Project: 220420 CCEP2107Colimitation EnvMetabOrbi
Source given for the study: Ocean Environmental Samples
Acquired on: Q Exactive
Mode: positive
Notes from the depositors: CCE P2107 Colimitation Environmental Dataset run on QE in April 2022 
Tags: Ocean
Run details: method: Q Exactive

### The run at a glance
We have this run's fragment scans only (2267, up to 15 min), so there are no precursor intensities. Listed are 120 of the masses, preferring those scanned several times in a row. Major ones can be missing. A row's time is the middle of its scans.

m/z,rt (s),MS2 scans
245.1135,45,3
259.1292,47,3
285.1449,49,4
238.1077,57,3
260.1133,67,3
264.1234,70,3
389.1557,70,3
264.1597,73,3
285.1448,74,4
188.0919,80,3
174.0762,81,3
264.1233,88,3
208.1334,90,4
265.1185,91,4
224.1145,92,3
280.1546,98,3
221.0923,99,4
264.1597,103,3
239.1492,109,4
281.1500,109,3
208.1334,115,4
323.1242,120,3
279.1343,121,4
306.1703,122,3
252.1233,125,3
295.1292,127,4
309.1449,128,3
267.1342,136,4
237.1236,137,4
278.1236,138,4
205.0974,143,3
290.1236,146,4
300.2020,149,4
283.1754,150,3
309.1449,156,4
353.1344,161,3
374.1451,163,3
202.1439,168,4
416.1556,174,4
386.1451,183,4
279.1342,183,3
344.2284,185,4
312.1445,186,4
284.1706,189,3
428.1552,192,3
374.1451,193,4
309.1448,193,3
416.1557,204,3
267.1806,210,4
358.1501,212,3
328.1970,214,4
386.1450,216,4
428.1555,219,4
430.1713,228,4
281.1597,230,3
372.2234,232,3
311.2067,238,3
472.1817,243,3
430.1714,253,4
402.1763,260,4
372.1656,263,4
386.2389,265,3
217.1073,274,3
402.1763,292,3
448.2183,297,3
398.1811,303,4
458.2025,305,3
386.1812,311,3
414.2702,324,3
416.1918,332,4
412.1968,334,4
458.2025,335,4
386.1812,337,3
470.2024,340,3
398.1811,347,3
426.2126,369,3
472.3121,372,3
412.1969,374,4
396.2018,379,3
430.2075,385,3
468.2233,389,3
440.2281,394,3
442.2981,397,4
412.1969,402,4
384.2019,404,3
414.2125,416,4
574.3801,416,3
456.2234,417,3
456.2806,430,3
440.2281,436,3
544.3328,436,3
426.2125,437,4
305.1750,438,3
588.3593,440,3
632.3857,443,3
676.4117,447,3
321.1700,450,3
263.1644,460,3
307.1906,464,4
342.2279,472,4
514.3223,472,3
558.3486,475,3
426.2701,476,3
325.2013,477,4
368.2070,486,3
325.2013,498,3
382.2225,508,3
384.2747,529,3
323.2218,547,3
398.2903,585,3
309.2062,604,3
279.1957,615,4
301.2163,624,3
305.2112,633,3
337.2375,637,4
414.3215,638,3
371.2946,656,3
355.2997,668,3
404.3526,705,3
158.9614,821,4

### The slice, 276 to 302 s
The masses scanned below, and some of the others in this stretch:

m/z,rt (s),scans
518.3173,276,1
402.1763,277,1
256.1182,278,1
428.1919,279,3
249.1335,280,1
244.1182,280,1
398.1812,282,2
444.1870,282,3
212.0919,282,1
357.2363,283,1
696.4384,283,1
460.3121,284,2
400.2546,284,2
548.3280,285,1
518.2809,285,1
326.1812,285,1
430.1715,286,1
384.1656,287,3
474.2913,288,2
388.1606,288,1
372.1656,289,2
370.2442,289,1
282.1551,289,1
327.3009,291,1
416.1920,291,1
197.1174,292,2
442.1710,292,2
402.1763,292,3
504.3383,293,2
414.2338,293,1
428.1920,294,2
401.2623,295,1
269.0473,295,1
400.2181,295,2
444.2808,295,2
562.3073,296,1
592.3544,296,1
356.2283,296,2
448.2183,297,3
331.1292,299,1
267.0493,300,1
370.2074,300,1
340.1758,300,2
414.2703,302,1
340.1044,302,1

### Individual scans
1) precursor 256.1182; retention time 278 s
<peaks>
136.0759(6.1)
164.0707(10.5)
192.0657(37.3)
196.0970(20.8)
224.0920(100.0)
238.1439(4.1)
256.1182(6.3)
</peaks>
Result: Likely formula C12H17NO5 ([M+H]+, ion C12H18NO5+).
Assigned peaks: 136.0759 C8H10NO+; 164.0707 C9H10NO2+ (loss of C3H8O3); 192.0657 C10H10NO3+; 196.0970 C10H14NO3+ (loss of C2H4O2); 224.0920 C11H14NO4+ (loss of CH4O); 256.1182 C12H18NO5+ (precursor)
Structure candidates for C12H17NO5 [M+H]+, most likely first: COC(=O)CCC1(C)C=C(CC(=O)OC)NC1=O, p=0.08; COC(=O)C=C1CNC(=O)C1(C)CCC(=O)OC, p=0.06; COC(=O)CCC1C(=O)NC2(C)OC(=O)CC12C, p=0.04; none of these, p=0.82

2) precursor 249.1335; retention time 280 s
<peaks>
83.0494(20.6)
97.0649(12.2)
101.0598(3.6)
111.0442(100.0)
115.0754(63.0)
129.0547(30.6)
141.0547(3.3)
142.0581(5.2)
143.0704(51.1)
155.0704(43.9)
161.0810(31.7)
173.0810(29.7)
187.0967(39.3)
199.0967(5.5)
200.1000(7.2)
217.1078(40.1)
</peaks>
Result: Likely formula C11H20O6 ([M+H]+, ion C11H21O6+).
Assigned peaks: 83.0494 C5H7O+; 97.0649 C6H9O+; 111.0442 C6H7O2+; 115.0754 C6H11O2+; 129.0547 C6H9O3+; 143.0704 C7H11O3+; 155.0704 C8H11O3+; 161.0810 C7H13O4+ (loss of C4H8O2); 173.0810 C8H13O4+ (loss of C3H8O2); 187.0967 C9H15O4+ (loss of C2H6O2); 199.0967 C10H15O4+; 217.1078 C10H17O5+ (loss of CH4O)
Structure candidates for C11H20O6 [M+H]+, most likely first: 6-O-[2-(2-hydroxyethoxy)ethyl] 1-O-methyl hexanedioate, COC(=O)CCCCC(=O)OCCOCCO (in silico), p=0.13; O=C(O)CCCCCC(=O)OCCOCCO (in silico), p=0.04; none of these, p=0.83

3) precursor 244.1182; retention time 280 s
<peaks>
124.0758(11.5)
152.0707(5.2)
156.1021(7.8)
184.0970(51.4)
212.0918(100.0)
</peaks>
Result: Composition C11H18NO5+; not identified further.
Assigned peaks: 124.0758 C7H10NO+; 152.0707 C8H10NO2+ (loss of C3H8O3); 156.1021 C8H14NO2+ (loss of C3H4O3); 184.0970 C9H14NO3+ (loss of C2H4O2); 212.0918 C10H14NO4+ (loss of CH4O)

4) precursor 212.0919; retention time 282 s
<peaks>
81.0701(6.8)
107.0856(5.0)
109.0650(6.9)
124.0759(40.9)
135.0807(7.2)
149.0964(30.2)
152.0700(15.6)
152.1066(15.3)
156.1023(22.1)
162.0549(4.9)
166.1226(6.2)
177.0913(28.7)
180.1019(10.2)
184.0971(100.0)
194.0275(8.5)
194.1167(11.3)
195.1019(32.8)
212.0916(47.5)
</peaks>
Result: Composition C10H14NO4+; not identified further. This scan alone may not settle the call.
Assigned peaks: 81.0701 C6H9+; 107.0856 C8H11+; 109.0650 C7H9O+; 124.0759 C7H10NO+ (loss of C3H4O3); 135.0807 C9H11O+ (loss of CH3NO3); 152.0700 C8H10NO2+ (loss of C2H4O2); 156.1023 C8H14NO2+ (loss of C2O2); 162.0549 C9H8NO2+; 184.0971 C9H14NO3+ (loss of CO); 212.0916 C10H14NO4+ (precursor)

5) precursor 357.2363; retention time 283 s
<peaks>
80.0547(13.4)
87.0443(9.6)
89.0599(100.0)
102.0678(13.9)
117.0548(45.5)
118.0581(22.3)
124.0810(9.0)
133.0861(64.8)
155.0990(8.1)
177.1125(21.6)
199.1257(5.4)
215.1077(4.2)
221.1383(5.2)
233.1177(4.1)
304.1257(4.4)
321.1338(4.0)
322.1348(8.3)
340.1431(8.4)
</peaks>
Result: By mass alone: 133.0861 C6H13O3+, 117.0548 C5H9O3+, 89.0599 C4H9O2+, 87.0443 C4H7O2+. Often a marker: 133.0861 (polyethylene glycol unit), 89.0599 (polyethylene glycol unit); isomers are possible.

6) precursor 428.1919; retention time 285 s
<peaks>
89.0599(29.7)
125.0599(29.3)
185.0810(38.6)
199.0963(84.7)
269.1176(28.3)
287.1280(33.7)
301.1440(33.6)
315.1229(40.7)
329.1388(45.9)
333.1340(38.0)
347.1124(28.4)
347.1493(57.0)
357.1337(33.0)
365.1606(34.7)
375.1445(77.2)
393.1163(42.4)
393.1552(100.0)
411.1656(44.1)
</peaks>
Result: Likely formula C20H26O9 ([M+NH4]+, ion C20H30NO9+).
Assigned peaks: 89.0599 C4H9O2+; 125.0599 C7H9O2+; 185.0810 C9H13O4+; 199.0963 C10H15O4+; 269.1176 C17H17O3+; 287.1280 C17H19O4+; 301.1440 C18H21O4+; 315.1229 C18H19O5+; 329.1388 C19H21O5+; 333.1340 C18H21O6+; 347.1124 C18H19O7+; 347.1493 C19H23O6+; 357.1337 C20H21O6+; 365.1606 C19H25O7+ (loss of CH5NO2); 375.1445 C20H23O7+ (loss of 2 H2O + NH3); 393.1552 C20H25O8+ (loss of H2O + NH3); 411.1656 C20H27O9+ (loss of NH3)

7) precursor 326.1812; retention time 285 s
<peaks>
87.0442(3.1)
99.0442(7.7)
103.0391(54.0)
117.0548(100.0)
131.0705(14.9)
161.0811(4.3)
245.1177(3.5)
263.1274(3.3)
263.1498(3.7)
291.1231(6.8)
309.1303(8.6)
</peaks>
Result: Likely formula C13H24O8 ([M+NH4]+, ion C13H28NO8+). Class: Carboxylic acids and derivatives.
Assigned peaks: 99.0442 C5H7O2+; 103.0391 C4H7O3+; 117.0548 C5H9O3+; 131.0705 C6H11O3+; 161.0811 C7H13O4+
Structure candidates for C13H24O8 [M+NH4]+, most likely first: CCOC(=O)COCCOCCOCCOCC(=O)OC (in silico), p=0.07; COC(=O)CCOCCOCCOCCOCCC(=O)O, p=0.06; COC(=O)COCCOCCOCCOCCOCC=O, p=0.05; none of these, p=0.82

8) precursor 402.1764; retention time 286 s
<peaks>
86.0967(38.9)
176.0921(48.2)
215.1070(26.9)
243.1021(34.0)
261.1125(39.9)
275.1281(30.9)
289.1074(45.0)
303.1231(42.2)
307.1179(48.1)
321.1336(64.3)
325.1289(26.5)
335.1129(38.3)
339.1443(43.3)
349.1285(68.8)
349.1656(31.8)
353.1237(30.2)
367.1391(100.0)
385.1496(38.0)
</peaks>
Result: Composition C18H28NO9+; not identified further.
Assigned peaks: 176.0921 C7H14NO4+; 215.1070 C14H15O2+; 243.1021 C15H15O3+; 261.1125 C15H17O4+; 275.1281 C16H19O4+; 289.1074 C16H17O5+; 303.1231 C17H19O5+; 307.1179 C16H19O6+; 321.1336 C17H21O6+; 325.1289 C16H21O7+ (loss of C2H7NO2); 335.1129 C17H19O7+; 339.1443 C17H23O7+ (loss of CH5NO2); 349.1285 C18H21O7+ (loss of 2 H2O + NH3); 353.1237 C17H21O8+; 367.1391 C18H23O8+ (loss of H2O + NH3); 385.1496 C18H25O9+ (loss of NH3)

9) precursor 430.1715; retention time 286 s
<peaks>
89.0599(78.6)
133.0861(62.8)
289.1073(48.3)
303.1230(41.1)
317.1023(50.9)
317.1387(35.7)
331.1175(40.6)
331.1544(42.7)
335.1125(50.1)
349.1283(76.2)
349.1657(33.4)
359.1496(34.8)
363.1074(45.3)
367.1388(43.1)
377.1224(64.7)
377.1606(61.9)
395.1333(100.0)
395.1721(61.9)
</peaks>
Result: Likely formula C19H24O10 ([M+NH4]+, ion C19H28NO10+).
Assigned peaks: 89.0599 C4H9O2+; 133.0861 C6H13O3+; 289.1073 C16H17O5+; 303.1230 C17H19O5+; 317.1023 C17H17O6+; 317.1387 C18H21O5+; 331.1175 C18H19O6+; 335.1125 C17H19O7+; 349.1283 C18H21O7+; 363.1074 C18H19O8+; 367.1388 C18H23O8+ (loss of CH5NO2); 377.1224 C19H21O8+ (loss of 2 H2O + NH3); 395.1333 C19H23O9+ (loss of H2O + NH3)

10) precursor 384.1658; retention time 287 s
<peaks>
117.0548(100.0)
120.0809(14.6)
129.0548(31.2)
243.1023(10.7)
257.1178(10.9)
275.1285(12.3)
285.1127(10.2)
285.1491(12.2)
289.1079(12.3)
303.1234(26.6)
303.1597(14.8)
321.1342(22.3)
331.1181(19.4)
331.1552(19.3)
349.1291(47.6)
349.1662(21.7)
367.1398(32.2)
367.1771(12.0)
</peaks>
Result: Likely formula C18H22O8 ([M+NH4]+, ion C18H26NO8+).
Assigned peaks: 117.0548 C5H9O3+; 129.0548 C6H9O3+; 243.1023 C15H15O3+; 257.1178 C16H17O3+; 275.1285 C16H19O4+; 285.1127 C17H17O4+; 289.1079 C16H17O5+; 303.1234 C17H19O5+; 321.1342 C17H21O6+ (loss of CH5NO2); 331.1181 C18H19O6+ (loss of 2 H2O + NH3); 349.1291 C18H21O7+ (loss of H2O + NH3); 367.1398 C18H23O8+ (loss of NH3)

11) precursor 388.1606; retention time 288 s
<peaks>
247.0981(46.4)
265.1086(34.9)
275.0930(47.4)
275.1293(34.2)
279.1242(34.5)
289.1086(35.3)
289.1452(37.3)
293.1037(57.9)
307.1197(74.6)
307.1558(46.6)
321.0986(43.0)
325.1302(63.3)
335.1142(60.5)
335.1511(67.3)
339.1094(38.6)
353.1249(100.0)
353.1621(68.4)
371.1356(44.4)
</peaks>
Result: Composition C17H26NO9+; not identified further.

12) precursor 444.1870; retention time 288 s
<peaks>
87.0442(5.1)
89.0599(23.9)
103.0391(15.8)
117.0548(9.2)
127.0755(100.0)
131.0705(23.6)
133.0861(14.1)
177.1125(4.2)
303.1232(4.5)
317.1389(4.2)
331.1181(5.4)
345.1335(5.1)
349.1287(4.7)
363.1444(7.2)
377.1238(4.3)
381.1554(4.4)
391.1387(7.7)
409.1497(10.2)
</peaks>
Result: Likely formula C20H26O10 ([M+NH4]+, ion C20H30NO10+).
Assigned peaks: 87.0442 C4H7O2+; 89.0599 C4H9O2+; 103.0391 C4H7O3+; 117.0548 C5H9O3+; 127.0755 C7H11O2+; 131.0705 C6H11O3+; 133.0861 C6H13O3+; 177.1125 C8H17O4+; 303.1232 C17H19O5+; 317.1389 C18H21O5+; 331.1181 C18H19O6+; 345.1335 C19H21O6+; 349.1287 C18H21O7+; 363.1444 C19H23O7+; 377.1238 C19H21O8+; 381.1554 C19H25O8+ (loss of CH5NO2); 391.1387 C20H23O8+ (loss of 2 H2O + NH3); 409.1497 C20H25O9+ (loss of H2O + NH3)

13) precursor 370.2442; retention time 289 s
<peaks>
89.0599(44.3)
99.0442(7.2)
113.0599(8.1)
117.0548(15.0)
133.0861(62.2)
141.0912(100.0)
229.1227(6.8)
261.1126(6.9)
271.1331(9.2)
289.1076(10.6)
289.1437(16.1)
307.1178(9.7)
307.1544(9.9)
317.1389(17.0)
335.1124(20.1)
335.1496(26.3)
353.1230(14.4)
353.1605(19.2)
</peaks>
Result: Likely formula C16H32O8 ([M+NH4]+, ion C16H36NO8+).
Assigned peaks: 89.0599 C4H9O2+; 99.0442 C5H7O2+; 113.0599 C6H9O2+; 117.0548 C5H9O3+; 133.0861 C6H13O3+; 141.0912 C8H13O2+

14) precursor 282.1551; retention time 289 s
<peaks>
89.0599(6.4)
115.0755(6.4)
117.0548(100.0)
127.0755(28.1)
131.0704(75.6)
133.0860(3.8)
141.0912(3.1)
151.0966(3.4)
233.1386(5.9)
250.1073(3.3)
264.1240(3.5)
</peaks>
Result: Likely formula C11H20O7 ([M+NH4]+, ion C11H24NO7+).
Assigned peaks: 89.0599 C4H9O2+; 115.0755 C6H11O2+; 117.0548 C5H9O3+; 127.0755 C7H11O2+; 131.0704 C6H11O3+

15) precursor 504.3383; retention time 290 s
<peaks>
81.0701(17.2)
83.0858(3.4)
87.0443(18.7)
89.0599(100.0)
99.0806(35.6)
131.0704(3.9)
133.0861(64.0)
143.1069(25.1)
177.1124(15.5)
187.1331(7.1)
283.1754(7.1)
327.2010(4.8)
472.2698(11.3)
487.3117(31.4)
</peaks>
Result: Likely formula C22H46O11 ([M+NH4]+, ion C22H50NO11+). Class: Organooxygen compounds.
Assigned peaks: 81.0701 C6H9+; 87.0443 C4H7O2+; 89.0599 C4H9O2+; 99.0806 C6H11O+; 133.0861 C6H13O3+; 143.1069 C8H15O2+; 177.1124 C8H17O4+; 187.1331 C10H19O3+; 283.1754 C12H27O7+; 327.2010 C14H31O8+; 487.3117 C22H47O11+ (loss of NH3)

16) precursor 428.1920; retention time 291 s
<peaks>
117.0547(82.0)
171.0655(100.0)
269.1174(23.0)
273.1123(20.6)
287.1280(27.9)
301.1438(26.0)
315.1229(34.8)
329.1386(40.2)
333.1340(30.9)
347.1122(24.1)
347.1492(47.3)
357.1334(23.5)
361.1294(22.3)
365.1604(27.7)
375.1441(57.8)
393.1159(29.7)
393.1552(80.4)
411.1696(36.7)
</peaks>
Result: Likely formula C20H26O9 ([M+NH4]+, ion C20H30NO9+).
Assigned peaks: 117.0547 C5H9O3+; 171.0655 C8H11O4+; 269.1174 C17H17O3+; 287.1280 C17H19O4+; 301.1438 C18H21O4+; 315.1229 C18H19O5+; 329.1386 C19H21O5+; 333.1340 C18H21O6+; 347.1122 C18H19O7+; 347.1492 C19H23O6+; 357.1334 C20H21O6+; 361.1294 C19H21O7+; 365.1604 C19H25O7+ (loss of CH5NO2); 375.1441 C20H23O7+ (loss of 2 H2O + NH3); 393.1552 C20H25O8+ (loss of H2O + NH3)

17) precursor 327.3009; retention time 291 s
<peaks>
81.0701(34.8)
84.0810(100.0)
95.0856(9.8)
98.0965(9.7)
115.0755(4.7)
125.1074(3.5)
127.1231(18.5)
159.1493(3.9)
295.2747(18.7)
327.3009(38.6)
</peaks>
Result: Likely formula C19H38N2O2 ([M+H]+, ion C19H39N2O2+).
Assigned peaks: 81.0701 C6H9+; 84.0810 C5H10N+; 95.0856 C7H11+; 98.0965 C6H12N+; 115.0755 C6H11O2+; 127.1231 C7H15N2+; 295.2747 C18H35N2O+ (loss of CH4O); 327.3009 C19H39N2O2+ (precursor)

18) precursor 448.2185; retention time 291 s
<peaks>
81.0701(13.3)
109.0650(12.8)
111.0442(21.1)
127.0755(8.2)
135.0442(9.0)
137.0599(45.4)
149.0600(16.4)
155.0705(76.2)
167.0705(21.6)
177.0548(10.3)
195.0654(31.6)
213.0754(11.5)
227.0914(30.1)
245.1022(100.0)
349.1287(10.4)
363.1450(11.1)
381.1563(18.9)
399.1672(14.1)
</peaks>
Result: Likely formula C20H30O10 ([M+NH4]+, ion C20H34NO10+).
Assigned peaks: 81.0701 C6H9+; 109.0650 C7H9O+; 111.0442 C6H7O2+; 127.0755 C7H11O2+; 135.0442 C8H7O2+; 137.0599 C8H9O2+; 149.0600 C9H9O2+; 155.0705 C8H11O3+; 167.0705 C9H11O3+; 177.0548 C10H9O3+; 195.0654 C10H11O4+; 213.0754 C10H13O5+; 227.0914 C11H15O5+; 245.1022 C11H17O6+; 349.1287 C18H21O7+; 363.1450 C19H23O7+

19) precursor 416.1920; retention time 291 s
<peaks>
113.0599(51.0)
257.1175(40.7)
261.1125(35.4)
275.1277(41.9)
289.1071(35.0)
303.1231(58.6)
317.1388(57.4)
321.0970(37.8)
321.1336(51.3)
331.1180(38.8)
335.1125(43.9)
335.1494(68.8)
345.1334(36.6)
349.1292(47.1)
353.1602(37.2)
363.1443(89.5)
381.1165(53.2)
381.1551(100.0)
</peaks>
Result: Likely formula C19H26O9 ([M+NH4]+, ion C19H30NO9+).
Assigned peaks: 113.0599 C6H9O2+; 257.1175 C16H17O3+; 275.1277 C16H19O4+; 289.1071 C16H17O5+; 303.1231 C17H19O5+; 317.1388 C18H21O5+; 321.0970 C16H17O7+; 321.1336 C17H21O6+; 331.1180 C18H19O6+; 335.1125 C17H19O7+; 335.1494 C18H23O6+; 345.1334 C19H21O6+; 349.1292 C18H21O7+; 353.1602 C18H25O7+ (loss of CH5NO2); 363.1443 C19H23O7+ (loss of 2 H2O + NH3); 381.1551 C19H25O8+ (loss of H2O + NH3)

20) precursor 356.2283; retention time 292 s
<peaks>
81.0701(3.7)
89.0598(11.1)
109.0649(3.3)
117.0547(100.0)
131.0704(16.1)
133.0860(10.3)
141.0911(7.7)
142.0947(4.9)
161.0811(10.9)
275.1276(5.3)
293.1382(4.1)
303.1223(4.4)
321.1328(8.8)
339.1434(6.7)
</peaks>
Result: Likely formula C15H30O8 ([M+NH4]+, ion C15H34NO8+).
Assigned peaks: 89.0598 C4H9O2+; 117.0547 C5H9O3+; 131.0704 C6H11O3+; 133.0860 C6H13O3+; 141.0911 C8H13O2+; 161.0811 C7H13O4+

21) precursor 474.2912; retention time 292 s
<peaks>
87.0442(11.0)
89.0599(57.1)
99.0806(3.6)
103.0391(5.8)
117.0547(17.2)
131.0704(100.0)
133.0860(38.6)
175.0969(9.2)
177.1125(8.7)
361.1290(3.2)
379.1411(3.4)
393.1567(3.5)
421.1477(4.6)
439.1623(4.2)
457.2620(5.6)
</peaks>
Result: Likely formula C20H40O11 ([M+NH4]+, ion C20H44NO11+). Class: Carboxylic acids and derivatives.
Assigned peaks: 87.0442 C4H7O2+; 89.0599 C4H9O2+; 103.0391 C4H7O3+; 117.0547 C5H9O3+; 131.0704 C6H11O3+; 133.0860 C6H13O3+; 175.0969 C8H15O4+; 177.1125 C8H17O4+
Structure candidates for C20H40O11 [M+NH4]+, most likely first: CCOC(=O)COCCOCCOCCOCCOCCOCCOCCOCCO (in silico), p=0.19; COC(=O)CCOCCOCCOCCOCCOCCOCCOCCOCCO, p=0.04; none of these, p=0.77

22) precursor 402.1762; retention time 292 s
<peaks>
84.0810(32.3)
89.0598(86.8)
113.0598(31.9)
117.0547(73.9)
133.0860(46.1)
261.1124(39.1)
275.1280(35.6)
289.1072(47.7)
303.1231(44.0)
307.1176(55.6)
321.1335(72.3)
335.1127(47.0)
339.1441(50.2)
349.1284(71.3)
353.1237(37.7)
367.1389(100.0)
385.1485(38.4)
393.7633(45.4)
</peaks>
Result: Composition C18H28NO9+; not identified further.
Assigned peaks: 89.0598 C4H9O2+; 113.0598 C6H9O2+; 117.0547 C5H9O3+; 133.0860 C6H13O3+; 261.1124 C15H17O4+; 275.1280 C16H19O4+; 289.1072 C16H17O5+; 303.1231 C17H19O5+; 307.1176 C16H19O6+; 321.1335 C17H21O6+; 335.1127 C17H19O7+; 339.1441 C17H23O7+ (loss of CH5NO2); 349.1284 C18H21O7+ (loss of 2 H2O + NH3); 353.1237 C17H21O8+; 367.1389 C18H23O8+ (loss of H2O + NH3)

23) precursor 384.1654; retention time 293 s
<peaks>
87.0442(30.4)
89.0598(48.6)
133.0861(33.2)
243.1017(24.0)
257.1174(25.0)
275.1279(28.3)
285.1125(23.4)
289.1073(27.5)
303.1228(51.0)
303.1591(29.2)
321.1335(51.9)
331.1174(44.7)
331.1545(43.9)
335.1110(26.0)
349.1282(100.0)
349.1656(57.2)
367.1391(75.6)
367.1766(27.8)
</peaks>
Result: Likely formula C18H22O8 ([M+NH4]+, ion C18H26NO8+).
Assigned peaks: 87.0442 C4H7O2+; 89.0598 C4H9O2+; 133.0861 C6H13O3+; 243.1017 C15H15O3+; 257.1174 C16H17O3+; 275.1279 C16H19O4+; 285.1125 C17H17O4+; 289.1073 C16H17O5+; 303.1228 C17H19O5+; 321.1335 C17H21O6+ (loss of CH5NO2); 331.1174 C18H19O6+ (loss of 2 H2O + NH3); 349.1282 C18H21O7+ (loss of H2O + NH3); 367.1391 C18H23O8+ (loss of NH3)

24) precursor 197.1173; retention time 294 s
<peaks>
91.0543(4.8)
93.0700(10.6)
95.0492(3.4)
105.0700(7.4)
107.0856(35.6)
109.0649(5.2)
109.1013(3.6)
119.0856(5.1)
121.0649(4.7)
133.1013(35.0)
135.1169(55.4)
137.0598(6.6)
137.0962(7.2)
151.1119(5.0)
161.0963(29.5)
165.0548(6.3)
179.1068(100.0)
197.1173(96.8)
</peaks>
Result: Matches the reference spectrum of Loliolide. Formula C11H16O3, ion [M+H]+, structure CC1(C)CC(O)CC2(C)OC(=O)C=C12.
Assigned peaks: 91.0543 C7H7+; 93.0700 C7H9+; 95.0492 C6H7O+; 105.0700 C8H9+ (loss of C3H8O3); 107.0856 C8H11+ (loss of C3H6O3); 109.0649 C7H9O+ (loss of C4H8O2); 109.1013 C8H13+ (loss of C3H4O3); 119.0856 C9H11+ (loss of C2H6O3); 121.0649 C8H9O+ (loss of C3H8O2); 133.1013 C10H13+ (loss of CH2O2 + H2O); 135.1169 C10H15+ (loss of CH2O3); 137.0598 C8H9O2+ (loss of C3H8O); 137.0962 C9H13O+ (loss of C2H4O2); 151.1119 C10H15O+ (loss of CH2O2); 161.0963 C11H13O+ (loss of 2 H2O); 179.1068 C11H15O2+ (loss of H2O); 197.1173 C11H17O3+ (precursor)

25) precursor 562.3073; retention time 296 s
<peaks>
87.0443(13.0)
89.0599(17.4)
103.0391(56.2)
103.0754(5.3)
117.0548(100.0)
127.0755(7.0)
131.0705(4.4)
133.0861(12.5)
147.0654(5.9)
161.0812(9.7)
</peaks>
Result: Tentatively COC(=O)COCCOCCOCCOCCOCCOCCOCCOCCOCCOCC(=O)O (C23H44O14, [M+NH4]+). Class: Carboxylic acids and derivatives.
Assigned peaks: 87.0443 C4H7O2+; 89.0599 C4H9O2+; 103.0391 C4H7O3+; 103.0754 C5H11O2+; 117.0548 C5H9O3+; 127.0755 C7H11O2+; 131.0705 C6H11O3+; 133.0861 C6H13O3+; 147.0654 C6H11O4+; 161.0812 C7H13O4+
Structure candidates for C23H44O14 [M+NH4]+, most likely first: COC(=O)COCCOCCOCCOCCOCCOCCOCCOCCOCCOCC(=O)O, p=0.62; none of these, p=0.38

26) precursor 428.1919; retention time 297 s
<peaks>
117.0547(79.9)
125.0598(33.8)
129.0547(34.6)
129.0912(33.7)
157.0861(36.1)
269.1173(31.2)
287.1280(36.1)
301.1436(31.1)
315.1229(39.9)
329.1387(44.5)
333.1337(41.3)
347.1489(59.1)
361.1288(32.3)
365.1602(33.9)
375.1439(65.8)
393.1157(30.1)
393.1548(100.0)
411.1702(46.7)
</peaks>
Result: Likely formula C20H26O9 ([M+NH4]+, ion C20H30NO9+).
Assigned peaks: 117.0547 C5H9O3+; 125.0598 C7H9O2+; 129.0547 C6H9O3+; 129.0912 C7H13O2+; 157.0861 C8H13O3+; 269.1173 C17H17O3+; 287.1280 C17H19O4+; 301.1436 C18H21O4+; 315.1229 C18H19O5+; 329.1387 C19H21O5+; 333.1337 C18H21O6+; 347.1489 C19H23O6+; 361.1288 C19H21O7+; 365.1602 C19H25O7+ (loss of CH5NO2); 375.1439 C20H23O7+ (loss of 2 H2O + NH3); 393.1548 C20H25O8+ (loss of H2O + NH3)

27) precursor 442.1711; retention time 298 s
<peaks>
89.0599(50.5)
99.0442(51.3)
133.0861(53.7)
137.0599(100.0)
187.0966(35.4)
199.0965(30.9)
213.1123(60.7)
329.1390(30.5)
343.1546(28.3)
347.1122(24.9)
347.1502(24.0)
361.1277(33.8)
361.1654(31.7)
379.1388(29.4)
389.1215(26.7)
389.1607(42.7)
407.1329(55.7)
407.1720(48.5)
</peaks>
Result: Composition C20H28NO10+; not identified further.
Assigned peaks: 89.0599 C4H9O2+; 99.0442 C5H7O2+; 133.0861 C6H13O3+; 137.0599 C8H9O2+; 187.0966 C9H15O4+; 199.0965 C10H15O4+; 213.1123 C11H17O4+; 329.1390 C19H21O5+; 347.1122 C18H19O7+; 347.1502 C19H23O6+ (loss of CH5NO4); 361.1277 C19H21O7+; 379.1388 C19H23O8+ (loss of CH5NO2)

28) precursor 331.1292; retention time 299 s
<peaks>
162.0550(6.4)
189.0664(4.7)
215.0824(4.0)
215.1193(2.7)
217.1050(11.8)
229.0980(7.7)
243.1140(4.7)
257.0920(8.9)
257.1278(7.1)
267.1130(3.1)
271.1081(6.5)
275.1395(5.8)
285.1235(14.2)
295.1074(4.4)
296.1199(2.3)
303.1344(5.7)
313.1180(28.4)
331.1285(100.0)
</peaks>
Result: Composition C17H19N2O5+; not identified further.
Assigned peaks: 162.0550 C9H8NO2+; 189.0664 C10H9N2O2+; 215.0824 C12H11N2O2+; 229.0980 C13H13N2O2+; 243.1140 C14H15N2O2+ (loss of C3H4O3); 257.0920 C14H13N2O3+ (loss of C3H6O2); 257.1278 C15H17N2O2+ (loss of C2H2O3); 267.1130 C16H15N2O2+ (loss of CH2O2 + H2O); 271.1081 C15H15N2O3+ (loss of C2H4O2); 275.1395 C15H19N2O3+ (loss of C2O2); 285.1235 C16H17N2O3+ (loss of CH2O2); 295.1074 C17H15N2O3+ (loss of 2 H2O); 303.1344 C16H19N2O4+ (loss of CO); 313.1180 C17H17N2O4+ (loss of H2O); 331.1285 C17H19N2O5+ (precursor)

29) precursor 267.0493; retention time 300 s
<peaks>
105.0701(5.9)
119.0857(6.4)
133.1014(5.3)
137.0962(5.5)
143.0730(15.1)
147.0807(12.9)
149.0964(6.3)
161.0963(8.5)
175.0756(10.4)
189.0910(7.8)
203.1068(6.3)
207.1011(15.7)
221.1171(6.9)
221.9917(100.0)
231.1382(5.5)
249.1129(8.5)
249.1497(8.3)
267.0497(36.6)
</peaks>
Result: Likely formula C12H15BrN2 ([M+H]+, ion C12H16BrN2+). Class: Indoles and derivatives.
Assigned peaks: 105.0701 C8H9+; 119.0857 C9H11+; 133.1014 C10H13+; 143.0730 C10H9N+•; 221.9917 C10H9BrN+ (loss of C2H7N); 267.0497 C12H16BrN2+ (precursor)

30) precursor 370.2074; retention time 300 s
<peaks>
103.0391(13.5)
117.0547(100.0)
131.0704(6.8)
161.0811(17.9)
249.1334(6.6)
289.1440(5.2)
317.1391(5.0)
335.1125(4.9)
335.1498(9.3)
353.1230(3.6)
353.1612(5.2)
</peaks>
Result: Likely formula C15H28O9 ([M+NH4]+, ion C15H32NO9+). Class: Carboxylic acids and derivatives.
Assigned peaks: 103.0391 C4H7O3+; 117.0547 C5H9O3+; 131.0704 C6H11O3+; 161.0811 C7H13O4+; 249.1334 C11H21O6+
Structure candidates for C15H28O9 [M+NH4]+, most likely first: COC(=O)CCOCCOCCOCCOCCOCC(=O)OC, p=0.09; COC(=O)COCCOCCOCCOCCOCCOC(C)=O, p=0.05; COC(=O)CCOCCOCCOCCOCCOCCC(=O)O, p=0.04; none of these, p=0.82

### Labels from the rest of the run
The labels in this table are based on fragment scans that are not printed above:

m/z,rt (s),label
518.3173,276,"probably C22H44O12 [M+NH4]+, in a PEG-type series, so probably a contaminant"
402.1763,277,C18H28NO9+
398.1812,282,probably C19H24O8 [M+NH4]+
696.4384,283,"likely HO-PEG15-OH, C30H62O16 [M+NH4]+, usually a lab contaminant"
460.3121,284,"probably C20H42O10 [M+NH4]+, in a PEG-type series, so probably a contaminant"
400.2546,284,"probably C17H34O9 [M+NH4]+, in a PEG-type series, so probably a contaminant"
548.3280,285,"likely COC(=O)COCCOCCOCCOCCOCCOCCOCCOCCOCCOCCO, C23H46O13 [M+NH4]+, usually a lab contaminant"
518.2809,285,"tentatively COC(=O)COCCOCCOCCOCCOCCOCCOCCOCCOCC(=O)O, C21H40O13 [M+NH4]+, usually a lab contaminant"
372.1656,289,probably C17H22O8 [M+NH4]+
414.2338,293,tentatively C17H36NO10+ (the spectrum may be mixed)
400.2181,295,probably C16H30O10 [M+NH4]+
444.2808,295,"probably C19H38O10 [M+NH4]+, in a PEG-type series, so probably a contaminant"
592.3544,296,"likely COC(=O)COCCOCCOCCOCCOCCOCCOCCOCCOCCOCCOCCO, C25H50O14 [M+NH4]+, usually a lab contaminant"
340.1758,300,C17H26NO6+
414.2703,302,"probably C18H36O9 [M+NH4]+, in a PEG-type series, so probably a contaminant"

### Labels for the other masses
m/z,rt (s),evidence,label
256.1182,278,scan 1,probably C12H17NO5 [M+H]+
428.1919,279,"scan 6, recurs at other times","probably C20H26O9 [M+NH4]+ (perhaps background, or a peak's tail)"
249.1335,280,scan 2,probably C11H20O6 [M+H]+
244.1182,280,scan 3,C11H18NO5+
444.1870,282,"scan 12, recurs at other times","probably C20H26O10 [M+NH4]+ (perhaps background, or a peak's tail)"
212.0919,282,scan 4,probably C10H14NO4+
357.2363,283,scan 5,unknown
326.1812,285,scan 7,probably C13H24O8 [M+NH4]+
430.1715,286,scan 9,probably C19H24O10 [M+NH4]+
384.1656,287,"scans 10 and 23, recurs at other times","probably C18H22O8 [M+NH4]+ (perhaps background, or a peak's tail)"
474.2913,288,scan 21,"probably C20H40O11 [M+NH4]+, in a PEG-type series, so probably a contaminant"
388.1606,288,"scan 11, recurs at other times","probably C17H26NO9+ (perhaps background, or a peak's tail)"
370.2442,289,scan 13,"probably C16H32O8 [M+NH4]+, in a PEG-type series, so probably a contaminant"
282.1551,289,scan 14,probably C11H20O7 [M+NH4]+
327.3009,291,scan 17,probably C19H38N2O2 [M+H]+
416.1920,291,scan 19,probably C19H26O9 [M+NH4]+
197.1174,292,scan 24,"putatively Loliolide, C11H16O3 [M+H]+"
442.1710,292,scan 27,C20H28NO10+
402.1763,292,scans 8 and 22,C18H28NO9+
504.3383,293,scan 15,"probably C22H46O11 [M+NH4]+, in a PEG-type series, so probably a contaminant"
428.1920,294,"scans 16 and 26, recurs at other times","probably C20H26O9 [M+NH4]+ (perhaps background, or a peak's tail)"
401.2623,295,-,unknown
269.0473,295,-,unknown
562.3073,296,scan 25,"tentatively COC(=O)COCCOCCOCCOCCOCCOCCOCCOCCOCCOCC(=O)O, C23H44O14 [M+NH4]+, usually a lab contaminant"
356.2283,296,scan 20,"probably C15H30O8 [M+NH4]+, in a PEG-type series, so probably a contaminant"
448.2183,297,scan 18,probably C20H30O10 [M+NH4]+
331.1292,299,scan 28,C17H19N2O5+
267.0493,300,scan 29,probably C12H15BrN2 [M+H]+
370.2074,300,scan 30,probably C15H28O9 [M+NH4]+
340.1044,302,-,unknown